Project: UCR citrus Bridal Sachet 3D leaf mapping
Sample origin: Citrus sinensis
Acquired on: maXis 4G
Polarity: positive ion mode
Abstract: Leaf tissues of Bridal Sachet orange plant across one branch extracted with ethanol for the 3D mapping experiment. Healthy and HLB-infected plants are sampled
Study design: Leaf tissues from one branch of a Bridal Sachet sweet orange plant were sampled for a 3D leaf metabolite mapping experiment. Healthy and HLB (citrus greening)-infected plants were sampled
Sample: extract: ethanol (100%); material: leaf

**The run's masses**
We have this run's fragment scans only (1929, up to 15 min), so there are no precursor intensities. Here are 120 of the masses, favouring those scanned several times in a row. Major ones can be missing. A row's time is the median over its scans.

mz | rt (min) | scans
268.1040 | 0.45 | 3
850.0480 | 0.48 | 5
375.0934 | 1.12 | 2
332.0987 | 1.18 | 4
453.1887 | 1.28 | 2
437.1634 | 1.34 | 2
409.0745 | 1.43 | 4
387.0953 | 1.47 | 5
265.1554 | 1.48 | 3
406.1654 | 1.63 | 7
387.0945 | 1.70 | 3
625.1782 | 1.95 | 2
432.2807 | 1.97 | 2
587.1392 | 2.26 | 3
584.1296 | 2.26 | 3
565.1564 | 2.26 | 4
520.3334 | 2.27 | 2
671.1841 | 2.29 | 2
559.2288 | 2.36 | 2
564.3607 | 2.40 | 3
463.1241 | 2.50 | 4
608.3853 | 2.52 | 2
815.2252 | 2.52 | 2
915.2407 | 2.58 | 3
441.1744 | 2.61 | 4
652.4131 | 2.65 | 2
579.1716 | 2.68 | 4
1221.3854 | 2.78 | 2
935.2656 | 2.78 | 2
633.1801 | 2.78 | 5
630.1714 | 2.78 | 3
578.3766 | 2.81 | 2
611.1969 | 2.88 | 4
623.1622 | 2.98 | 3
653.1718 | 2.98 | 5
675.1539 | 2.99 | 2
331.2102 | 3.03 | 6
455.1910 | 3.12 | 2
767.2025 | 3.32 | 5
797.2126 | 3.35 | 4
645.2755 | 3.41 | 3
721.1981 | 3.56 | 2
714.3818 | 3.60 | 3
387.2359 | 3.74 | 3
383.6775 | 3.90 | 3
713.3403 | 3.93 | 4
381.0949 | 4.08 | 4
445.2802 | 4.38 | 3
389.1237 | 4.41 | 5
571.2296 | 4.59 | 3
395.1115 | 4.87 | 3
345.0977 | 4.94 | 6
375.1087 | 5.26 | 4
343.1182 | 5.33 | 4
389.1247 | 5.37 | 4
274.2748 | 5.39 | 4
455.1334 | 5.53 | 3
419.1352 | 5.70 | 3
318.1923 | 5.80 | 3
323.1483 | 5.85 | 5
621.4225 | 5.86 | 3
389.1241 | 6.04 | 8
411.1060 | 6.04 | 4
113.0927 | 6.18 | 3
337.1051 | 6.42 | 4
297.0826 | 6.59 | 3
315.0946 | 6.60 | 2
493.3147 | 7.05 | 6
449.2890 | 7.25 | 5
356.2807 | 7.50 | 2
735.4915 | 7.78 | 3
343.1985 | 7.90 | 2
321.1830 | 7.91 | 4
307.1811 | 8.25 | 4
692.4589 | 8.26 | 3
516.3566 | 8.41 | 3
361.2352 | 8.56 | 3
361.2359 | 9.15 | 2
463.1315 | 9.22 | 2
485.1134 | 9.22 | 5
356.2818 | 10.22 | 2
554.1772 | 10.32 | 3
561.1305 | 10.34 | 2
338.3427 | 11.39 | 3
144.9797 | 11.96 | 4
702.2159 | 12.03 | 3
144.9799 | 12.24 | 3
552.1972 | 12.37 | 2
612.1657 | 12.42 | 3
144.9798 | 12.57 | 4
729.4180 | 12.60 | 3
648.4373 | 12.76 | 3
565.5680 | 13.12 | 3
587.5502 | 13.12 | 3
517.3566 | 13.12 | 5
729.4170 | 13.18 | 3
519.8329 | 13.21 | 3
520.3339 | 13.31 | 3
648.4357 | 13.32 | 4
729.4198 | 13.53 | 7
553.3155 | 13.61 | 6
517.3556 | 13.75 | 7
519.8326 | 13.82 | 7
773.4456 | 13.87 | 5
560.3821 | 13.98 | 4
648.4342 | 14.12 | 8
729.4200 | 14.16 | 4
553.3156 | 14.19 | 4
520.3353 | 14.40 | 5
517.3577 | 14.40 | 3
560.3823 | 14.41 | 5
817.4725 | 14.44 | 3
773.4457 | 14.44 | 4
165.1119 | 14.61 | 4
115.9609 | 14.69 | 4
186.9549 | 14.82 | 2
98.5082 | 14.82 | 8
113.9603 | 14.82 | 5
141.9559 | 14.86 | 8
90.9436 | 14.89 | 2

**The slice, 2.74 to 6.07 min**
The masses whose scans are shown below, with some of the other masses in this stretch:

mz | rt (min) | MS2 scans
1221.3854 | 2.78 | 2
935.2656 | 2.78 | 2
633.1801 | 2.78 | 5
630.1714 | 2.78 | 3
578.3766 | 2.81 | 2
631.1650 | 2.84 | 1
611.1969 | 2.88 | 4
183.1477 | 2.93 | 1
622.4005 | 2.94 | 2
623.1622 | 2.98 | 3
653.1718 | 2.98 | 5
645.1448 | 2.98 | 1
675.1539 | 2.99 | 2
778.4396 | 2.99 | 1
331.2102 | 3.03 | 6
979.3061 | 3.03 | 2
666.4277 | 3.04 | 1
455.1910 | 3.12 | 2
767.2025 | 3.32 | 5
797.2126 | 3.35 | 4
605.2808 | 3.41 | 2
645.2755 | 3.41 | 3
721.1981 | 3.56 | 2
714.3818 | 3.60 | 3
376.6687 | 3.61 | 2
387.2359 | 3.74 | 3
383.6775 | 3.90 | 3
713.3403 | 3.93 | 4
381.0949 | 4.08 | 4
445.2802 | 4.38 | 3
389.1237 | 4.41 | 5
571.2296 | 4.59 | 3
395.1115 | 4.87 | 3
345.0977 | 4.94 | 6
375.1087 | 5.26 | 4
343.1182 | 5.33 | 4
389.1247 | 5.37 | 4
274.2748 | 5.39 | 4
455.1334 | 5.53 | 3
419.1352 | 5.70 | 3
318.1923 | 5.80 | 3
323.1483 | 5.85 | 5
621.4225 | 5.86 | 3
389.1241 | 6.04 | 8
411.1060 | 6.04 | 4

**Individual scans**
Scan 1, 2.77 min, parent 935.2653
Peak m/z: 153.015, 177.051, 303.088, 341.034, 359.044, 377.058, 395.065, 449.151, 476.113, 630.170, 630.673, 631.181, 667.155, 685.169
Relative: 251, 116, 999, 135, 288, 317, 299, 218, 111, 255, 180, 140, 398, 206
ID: Ion formula probably C39H51O26+. This scan alone may not settle the call.
Fragment ions:
m/z 685.169 C22H37O24+
m/z 667.155 C22H35O23+
m/z 631.181 C27H35O17+
m/z 303.088 C16H15O6+
Ranked candidates for C39H50O26 [M+H]+:
CC1OC(OC2C(O)C(CO)OC(OCC3OC(Oc4c(-c5ccc(O)c(O)c5)oc5cc(O)cc(O)c5c4=O)C(O)C(O)C3O)C2O)C(O)C(OC2OC(CO)C(O)C(O)C2O)C1O (0.05)
Quercetin 3-sophorotrioside 7-rhamnoside, CC1OC(Oc2cc(O)c3c(=O)c(OC4OC(CO)C(O)C(O)C4OC4OC(CO)C(O)C(O)C4OC4OC(CO)C(O)C(O)C4O)c(-c4ccc(O)c(O)c4)oc3c2)C(O)C(O)C1O (0.04)
CC1OC(OCC2OC(OC3C(OC4C(Oc5c(-c6ccc(O)c(O)c6)oc6cc(O)cc(O)c6c5=O)OC(CO)C(O)C4O)OC(CO)C(O)C3O)C(O)C(O)C2O)C(O)C(O)C1O (0.03)
CC1OC(OCC2OC(Oc3c(-c4ccc(O)c(O)c4)oc4cc(O)cc(O)c4c3=O)C(OC3OC(CO)C(O)C(O)C3OC3OC(CO)C(O)C(O)C3O)C(O)C2O)C(O)C(O)C1O (0.03)
CC1OC(OCC2OC(Oc3c(-c4ccc(O)c(O)c4)oc4cc(OC5OC(CO)C(O)C(O)C5OC5OC(CO)C(O)C(O)C5O)cc(O)c4c3=O)C(O)C(O)C2O)C(O)C(O)C1O (0.03)
none of these (0.82)

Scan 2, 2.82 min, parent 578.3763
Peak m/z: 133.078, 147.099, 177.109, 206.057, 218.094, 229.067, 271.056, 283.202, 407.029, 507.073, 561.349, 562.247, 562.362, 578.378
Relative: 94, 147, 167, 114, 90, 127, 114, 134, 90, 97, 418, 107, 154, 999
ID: Ion formula probably C25H56NO13+. This scan alone may not settle the call.

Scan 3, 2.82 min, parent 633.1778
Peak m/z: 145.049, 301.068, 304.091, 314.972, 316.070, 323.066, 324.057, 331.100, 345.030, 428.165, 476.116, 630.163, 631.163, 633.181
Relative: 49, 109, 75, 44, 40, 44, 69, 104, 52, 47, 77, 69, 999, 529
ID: Ion formula probably C28H34NaO15+.

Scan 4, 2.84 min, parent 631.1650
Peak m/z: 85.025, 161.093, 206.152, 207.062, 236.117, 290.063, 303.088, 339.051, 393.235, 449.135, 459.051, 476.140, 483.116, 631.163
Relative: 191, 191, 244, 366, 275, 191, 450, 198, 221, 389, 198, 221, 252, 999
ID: [M+Na]+ of C28H32O15; a weak lead is Diosmin, COc1ccc(-c2cc(=O)c3c(O)cc(OC4OC(COC5OC(C)C(O)C(O)C5O)C(O)C(O)C4O)cc3o2)cc1O or something close to it. This scan alone may not settle the call.
Fragment ions:
m/z 631.163 C28H32NaO15+ precursor
m/z 303.088 C16H15O6+
m/z 207.062 C9H12NaO4+
m/z 161.093 C9H14NaO+
m/z 85.025 C2H6NaO2+
Ranked candidates for C28H32O15 [M+Na]+:
Diosmin, COc1ccc(-c2cc(=O)c3c(O)cc(OC4OC(COC5OC(C)C(O)C(O)C5O)C(O)C(O)C4O)cc3o2)cc1O (0.05)
4',5,7-trihydroxy-3-methoxyflavone-7-O-rutinoside, COc1c(-c2ccc(O)cc2)oc2cc(OC3OC(COC4OC(C)C(O)C(O)C4O)C(O)C(O)C3O)cc(O)c2c1=O (0.04)
COc1ccc(-c2cc(=O)c3c(O)cc(OC4OC(COC5OC(C)C(O)C(O)C5O)C(O)C(O)C4O)c(O)c3o2)cc1 (0.03)
COc1ccc(-c2cc(=O)c3c(O)cc(OC4OCC(O)(COC5OC(C)C(O)C(O)C5O)C(O)C4O)cc3o2)cc1O (0.03)
none of these (0.85)

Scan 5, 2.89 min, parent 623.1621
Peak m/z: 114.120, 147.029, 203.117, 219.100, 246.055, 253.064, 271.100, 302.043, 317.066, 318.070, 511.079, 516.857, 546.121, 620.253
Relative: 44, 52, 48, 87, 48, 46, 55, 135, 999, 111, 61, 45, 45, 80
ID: Ion formula probably C28H31O16+.
Fragment ions:
m/z 317.066 C16H13O7+
m/z 271.100 C9H19O9+
m/z 219.100 C13H15O3+
m/z 147.029 C5H7O5+

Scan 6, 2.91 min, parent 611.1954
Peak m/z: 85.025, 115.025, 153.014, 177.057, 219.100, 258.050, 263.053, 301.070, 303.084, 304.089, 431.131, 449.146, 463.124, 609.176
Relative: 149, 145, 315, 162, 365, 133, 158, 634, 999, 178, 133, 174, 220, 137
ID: Likely Hesperidin, COc1ccc(C2CC(=O)c3c(O)cc(OC4OC(COC5OC(C)C(O)C(O)C5O)C(O)C(O)C4O)cc3O2)cc1O or a close isomer (C28H34O15, [M+H]+). Likely class: Flavonoids.
Fragment ions:
m/z 463.124 C22H23O11+ loss of C6H12O4
m/z 431.131 C22H23O9+ loss of C6H12O6
m/z 303.084 C16H15O6+
m/z 301.070 C16H13O6+
m/z 263.053 C13H11O6+
m/z 219.100 C13H15O3+
Ranked candidates for C28H34O15 [M+H]+:
Hesperidin, COc1ccc(C2CC(=O)c3c(O)cc(OC4OC(COC5OC(C)C(O)C(O)C5O)C(O)C(O)C4O)cc3O2)cc1O (0.17)
Neohesperidin, COc1ccc(C2CC(=O)c3c(O)cc(OC4OC(CO)C(O)C(O)C4OC4OC(C)C(O)C(O)C4O)cc3O2)cc1O (0.11)
COc1ccc(C=CC(=O)c2c(O)cc(OC3OC(CO)C(O)C(O)C3OC3OC(C)C(O)C(O)C3O)cc2O)cc1O (0.05)
Clematin, COc1cc(C2CC(=O)c3c(O)cc(OC4OC(COC5OC(C)C(O)C(O)C5O)C(O)C(O)C4O)cc3O2)ccc1O (0.04)
COc1cc(C2CC(=O)c3c(O)cc(OC4OC(CO)C(O)C(O)C4OC4OC(C)C(O)C(O)C4O)cc3O2)ccc1O (0.03)
none of these (0.60)

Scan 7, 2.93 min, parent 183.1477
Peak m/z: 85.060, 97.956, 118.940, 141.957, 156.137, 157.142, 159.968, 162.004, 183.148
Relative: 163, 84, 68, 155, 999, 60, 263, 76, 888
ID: Ion C10H19N2O+, likely [M+H]+ of C10H18N2O; structure open. This scan alone may not settle the call.
Fragment ions:
m/z 183.148 C10H19N2O+ precursor
m/z 156.137 C9H18NO+ loss of HCN

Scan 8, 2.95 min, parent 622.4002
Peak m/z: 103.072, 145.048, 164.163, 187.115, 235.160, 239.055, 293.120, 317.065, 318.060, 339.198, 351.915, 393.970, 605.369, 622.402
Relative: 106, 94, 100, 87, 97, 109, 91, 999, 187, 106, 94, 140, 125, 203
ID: Ion formula probably C27H60NO14+. This scan alone may not settle the call.

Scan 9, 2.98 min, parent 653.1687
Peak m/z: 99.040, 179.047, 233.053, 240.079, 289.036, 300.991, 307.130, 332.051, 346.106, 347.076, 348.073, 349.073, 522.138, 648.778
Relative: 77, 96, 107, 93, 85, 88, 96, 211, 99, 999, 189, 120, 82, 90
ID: Ion formula probably C29H33O17+. Likely class: Flavonoids.
Fragment ions:
m/z 349.073 C13H17O11+
m/z 347.076 C17H15O8+
m/z 307.130 C20H19O3+
m/z 179.047 C13H7O+

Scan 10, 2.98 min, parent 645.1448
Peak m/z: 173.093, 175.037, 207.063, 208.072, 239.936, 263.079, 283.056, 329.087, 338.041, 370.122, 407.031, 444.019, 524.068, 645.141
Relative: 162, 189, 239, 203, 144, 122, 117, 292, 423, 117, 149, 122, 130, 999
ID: Composition C28H30NaO16+; not identified further. This scan alone may not settle the call.
Fragment ions:
m/z 645.141 C28H30NaO16+ precursor
m/z 329.087 C14H17O9+
m/z 283.056 C14H12NaO5+
m/z 173.093 C10H14NaO+

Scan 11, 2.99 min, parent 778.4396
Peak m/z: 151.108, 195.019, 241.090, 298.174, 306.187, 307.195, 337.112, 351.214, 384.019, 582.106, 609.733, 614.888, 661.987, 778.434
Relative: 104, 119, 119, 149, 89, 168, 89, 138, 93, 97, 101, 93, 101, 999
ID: Ion formula probably C32H69NNaO18+. This ion alone may not settle the call.

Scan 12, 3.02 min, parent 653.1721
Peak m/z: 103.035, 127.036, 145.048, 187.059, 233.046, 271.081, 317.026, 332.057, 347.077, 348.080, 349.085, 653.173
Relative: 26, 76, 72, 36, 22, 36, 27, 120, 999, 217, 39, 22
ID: Composition C29H33O17+; not identified further.
Fragment ions:
m/z 653.173 C29H33O17+ precursor
m/z 145.048 C6H9O4+

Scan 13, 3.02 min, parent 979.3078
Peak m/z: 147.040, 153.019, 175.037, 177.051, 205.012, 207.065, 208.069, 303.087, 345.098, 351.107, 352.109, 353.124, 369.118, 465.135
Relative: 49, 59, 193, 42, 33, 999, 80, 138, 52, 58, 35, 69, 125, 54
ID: Ion C45H55O24+, likely [M+H]+ of C45H54O24; structure open.
Fragment ions:
m/z 369.118 C17H21O9+
m/z 353.124 C17H21O8+
m/z 351.107 C17H19O8+
m/z 303.087 C16H15O6+
m/z 207.065 C11H11O4+
m/z 175.037 C10H7O3+
m/z 153.019 C7H5O4+

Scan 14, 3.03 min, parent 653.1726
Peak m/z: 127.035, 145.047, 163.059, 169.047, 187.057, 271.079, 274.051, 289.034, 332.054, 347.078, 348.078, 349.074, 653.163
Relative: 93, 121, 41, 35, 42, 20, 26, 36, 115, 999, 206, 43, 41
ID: Composition C29H33O17+; not identified further.
Fragment ions:
m/z 653.163 C29H33O17+ precursor
m/z 349.074 C13H17O11+
m/z 163.059 C6H11O5+

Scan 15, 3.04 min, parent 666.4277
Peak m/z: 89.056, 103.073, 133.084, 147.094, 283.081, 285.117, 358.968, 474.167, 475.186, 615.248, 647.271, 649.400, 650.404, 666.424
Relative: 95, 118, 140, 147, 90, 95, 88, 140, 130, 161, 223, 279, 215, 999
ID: Ion formula probably C29H64NO15+. This scan alone may not settle the call.

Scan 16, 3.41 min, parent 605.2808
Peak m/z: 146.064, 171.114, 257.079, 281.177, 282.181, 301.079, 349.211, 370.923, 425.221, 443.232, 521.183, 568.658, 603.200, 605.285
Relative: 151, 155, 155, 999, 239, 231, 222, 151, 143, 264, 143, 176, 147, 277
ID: Level 4: C28H35F3N8O4 | [M+H]+.
Fragment ions:
m/z 605.285 C28H36F3N8O4+ precursor
m/z 521.183 C22H24F3N8O4+ loss of C6H12

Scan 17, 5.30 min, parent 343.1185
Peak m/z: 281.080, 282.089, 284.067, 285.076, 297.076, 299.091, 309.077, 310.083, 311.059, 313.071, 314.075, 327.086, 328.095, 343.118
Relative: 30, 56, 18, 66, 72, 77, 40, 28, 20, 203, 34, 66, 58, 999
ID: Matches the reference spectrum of Scutellarein tetramethyl ether. Formula C19H18O6, ion [M+H]+, structure COc1ccc(-c2cc(=O)c3c(OC)c(OC)c(OC)cc3o2)cc1. (Flavonoids).
Fragment ions:
m/z 343.118 C19H19O6+ precursor
m/z 327.086 C18H15O6+ loss of CH4
m/z 313.071 C17H13O6+ loss of C2H6
m/z 309.077 C18H13O5+
m/z 299.091 C17H15O5+ loss of C2H4O
m/z 297.076 C17H13O5+ loss of C2H6O
m/z 285.076 C16H13O5+ loss of C3H6O
m/z 281.080 C17H13O4+ loss of C2H6O2

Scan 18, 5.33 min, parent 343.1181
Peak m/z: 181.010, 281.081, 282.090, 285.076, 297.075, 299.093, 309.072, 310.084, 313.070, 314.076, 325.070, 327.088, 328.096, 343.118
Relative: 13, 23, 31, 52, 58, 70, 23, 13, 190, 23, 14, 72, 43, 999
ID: Scutellarein tetramethyl ether, COc1ccc(-c2cc(=O)c3c(OC)c(OC)c(OC)cc3o2)cc1 or a close isomer (C19H18O6, [M+H]+). Likely class: Flavonoids.
Fragment ions:
m/z 343.118 C19H19O6+ precursor
m/z 313.070 C17H13O6+ loss of C2H6
m/z 309.072 C18H13O5+
m/z 299.093 C17H15O5+ loss of C2H4O
m/z 297.075 C17H13O5+ loss of C2H6O
m/z 285.076 C16H13O5+ loss of C3H6O
m/z 281.081 C17H13O4+ loss of C2H6O2
Ranked candidates for C19H18O6 [M+H]+:
Scutellarein tetramethyl ether, COc1ccc(-c2cc(=O)c3c(OC)c(OC)c(OC)cc3o2)cc1 (0.39)
2-(4-hydroxy-3-methylphenyl)-5,6,7-trimethoxychromen-4-one, COc1cc2oc(-c3ccc(O)c(C)c3)cc(=O)c2c(OC)c1OC (0.03)
none of these (0.58)

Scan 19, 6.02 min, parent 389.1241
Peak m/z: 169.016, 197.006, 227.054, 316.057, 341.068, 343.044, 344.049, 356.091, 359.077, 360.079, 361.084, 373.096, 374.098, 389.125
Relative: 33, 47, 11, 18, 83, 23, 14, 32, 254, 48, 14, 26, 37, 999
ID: 5-Demethylnobiletin, COc1ccc(-c2cc(=O)c3c(O)c(OC)c(OC)c(OC)c3o2)cc1OC or a close isomer (C20H20O8, [M+H]+). Likely class: Flavonoids.
Fragment ions:
m/z 389.125 C20H21O8+ precursor
m/z 359.077 C18H15O8+ loss of C2H6
m/z 227.054 C10H11O6+ loss of C10H10O2
m/z 197.006 C8H5O6+ loss of C12H16O2
Ranked candidates for C20H20O8 [M+H]+:
5-Demethylnobiletin, COc1ccc(-c2cc(=O)c3c(O)c(OC)c(OC)c(OC)c3o2)cc1OC (0.42)
UNII-8YB4C23QVN, COc1ccc(-c2cc(=O)c3c(OC)c(OC)c(O)c(OC)c3o2)cc1OC (0.07)
none of these (0.51)

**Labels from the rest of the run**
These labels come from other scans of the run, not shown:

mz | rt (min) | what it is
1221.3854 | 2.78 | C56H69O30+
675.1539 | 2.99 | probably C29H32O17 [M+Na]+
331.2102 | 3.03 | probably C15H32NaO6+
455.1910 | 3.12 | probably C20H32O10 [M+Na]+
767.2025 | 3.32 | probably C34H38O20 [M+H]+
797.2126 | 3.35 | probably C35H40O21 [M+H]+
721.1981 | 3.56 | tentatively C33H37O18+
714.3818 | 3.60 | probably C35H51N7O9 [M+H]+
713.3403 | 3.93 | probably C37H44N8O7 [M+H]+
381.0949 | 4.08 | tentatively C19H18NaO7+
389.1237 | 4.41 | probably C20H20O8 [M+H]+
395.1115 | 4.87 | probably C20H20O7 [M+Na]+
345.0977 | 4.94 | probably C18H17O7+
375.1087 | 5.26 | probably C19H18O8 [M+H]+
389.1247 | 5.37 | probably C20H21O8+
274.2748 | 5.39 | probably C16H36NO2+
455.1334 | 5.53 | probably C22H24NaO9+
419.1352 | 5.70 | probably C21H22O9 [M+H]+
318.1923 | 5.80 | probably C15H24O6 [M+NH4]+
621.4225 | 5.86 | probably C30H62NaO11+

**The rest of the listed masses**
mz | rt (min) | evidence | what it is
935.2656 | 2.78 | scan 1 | tentatively C39H51O26+
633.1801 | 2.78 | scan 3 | tentatively C28H34NaO15+
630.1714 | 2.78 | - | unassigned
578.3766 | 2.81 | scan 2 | tentatively C25H56NO13+, in a PEG-type series, so probably a contaminant
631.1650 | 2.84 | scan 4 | tentatively Diosmin or an isomer, C28H32O15 [M+Na]+
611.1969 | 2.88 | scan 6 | likely Hesperidin or an isomer, C28H34O15 [M+H]+
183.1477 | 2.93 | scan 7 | probably C10H18N2O [M+H]+
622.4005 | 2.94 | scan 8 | tentatively C27H60NO14+, in a PEG-type series, so probably a contaminant
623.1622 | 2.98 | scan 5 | tentatively C28H31O16+
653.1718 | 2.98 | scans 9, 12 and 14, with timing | probably [M+H]+ of the molecule that gives 675.1539 (C29H32O17)
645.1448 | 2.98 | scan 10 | probably C28H30NaO16+
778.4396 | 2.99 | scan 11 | tentatively C32H69NNaO18+
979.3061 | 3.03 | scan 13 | probably C45H54O24 [M+H]+
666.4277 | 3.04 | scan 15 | tentatively C29H64NO15+, in a PEG-type series, so probably a contaminant
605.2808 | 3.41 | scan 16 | probably C28H35F3N8O4 [M+H]+
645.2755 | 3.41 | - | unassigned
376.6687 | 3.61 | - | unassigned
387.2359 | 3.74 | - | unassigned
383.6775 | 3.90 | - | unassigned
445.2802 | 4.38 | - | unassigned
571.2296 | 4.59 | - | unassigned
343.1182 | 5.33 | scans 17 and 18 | putatively Scutellarein tetramethyl ether, C19H18O6 [M+H]+
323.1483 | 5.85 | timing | probably [M+Na]+ of the molecule that gives 318.1923 (C15H24O6)
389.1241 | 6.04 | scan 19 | 5-Demethylnobiletin or an isomer, C20H20O8 [M+H]+
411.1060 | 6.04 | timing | probably [M+Na]+ of the molecule that gives 389.1241 (5-Demethylnobiletin or an isomer)

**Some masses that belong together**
- At 2.99 min, 2 masses probably come from one molecule, C29H32O17: 675.1539 [M+Na]+ and 653.1718 [M+H]+.
- At 5.80 min, 2 masses probably come from one molecule, C15H24O6: 318.1923 [M+NH4]+ and 323.1483 [M+Na]+.
- At 6.04 min, 2 masses probably come from one molecule, 5-Demethylnobiletin or an isomer (C20H20O8): 389.1241 [M+H]+ and 411.1060 [M+Na]+.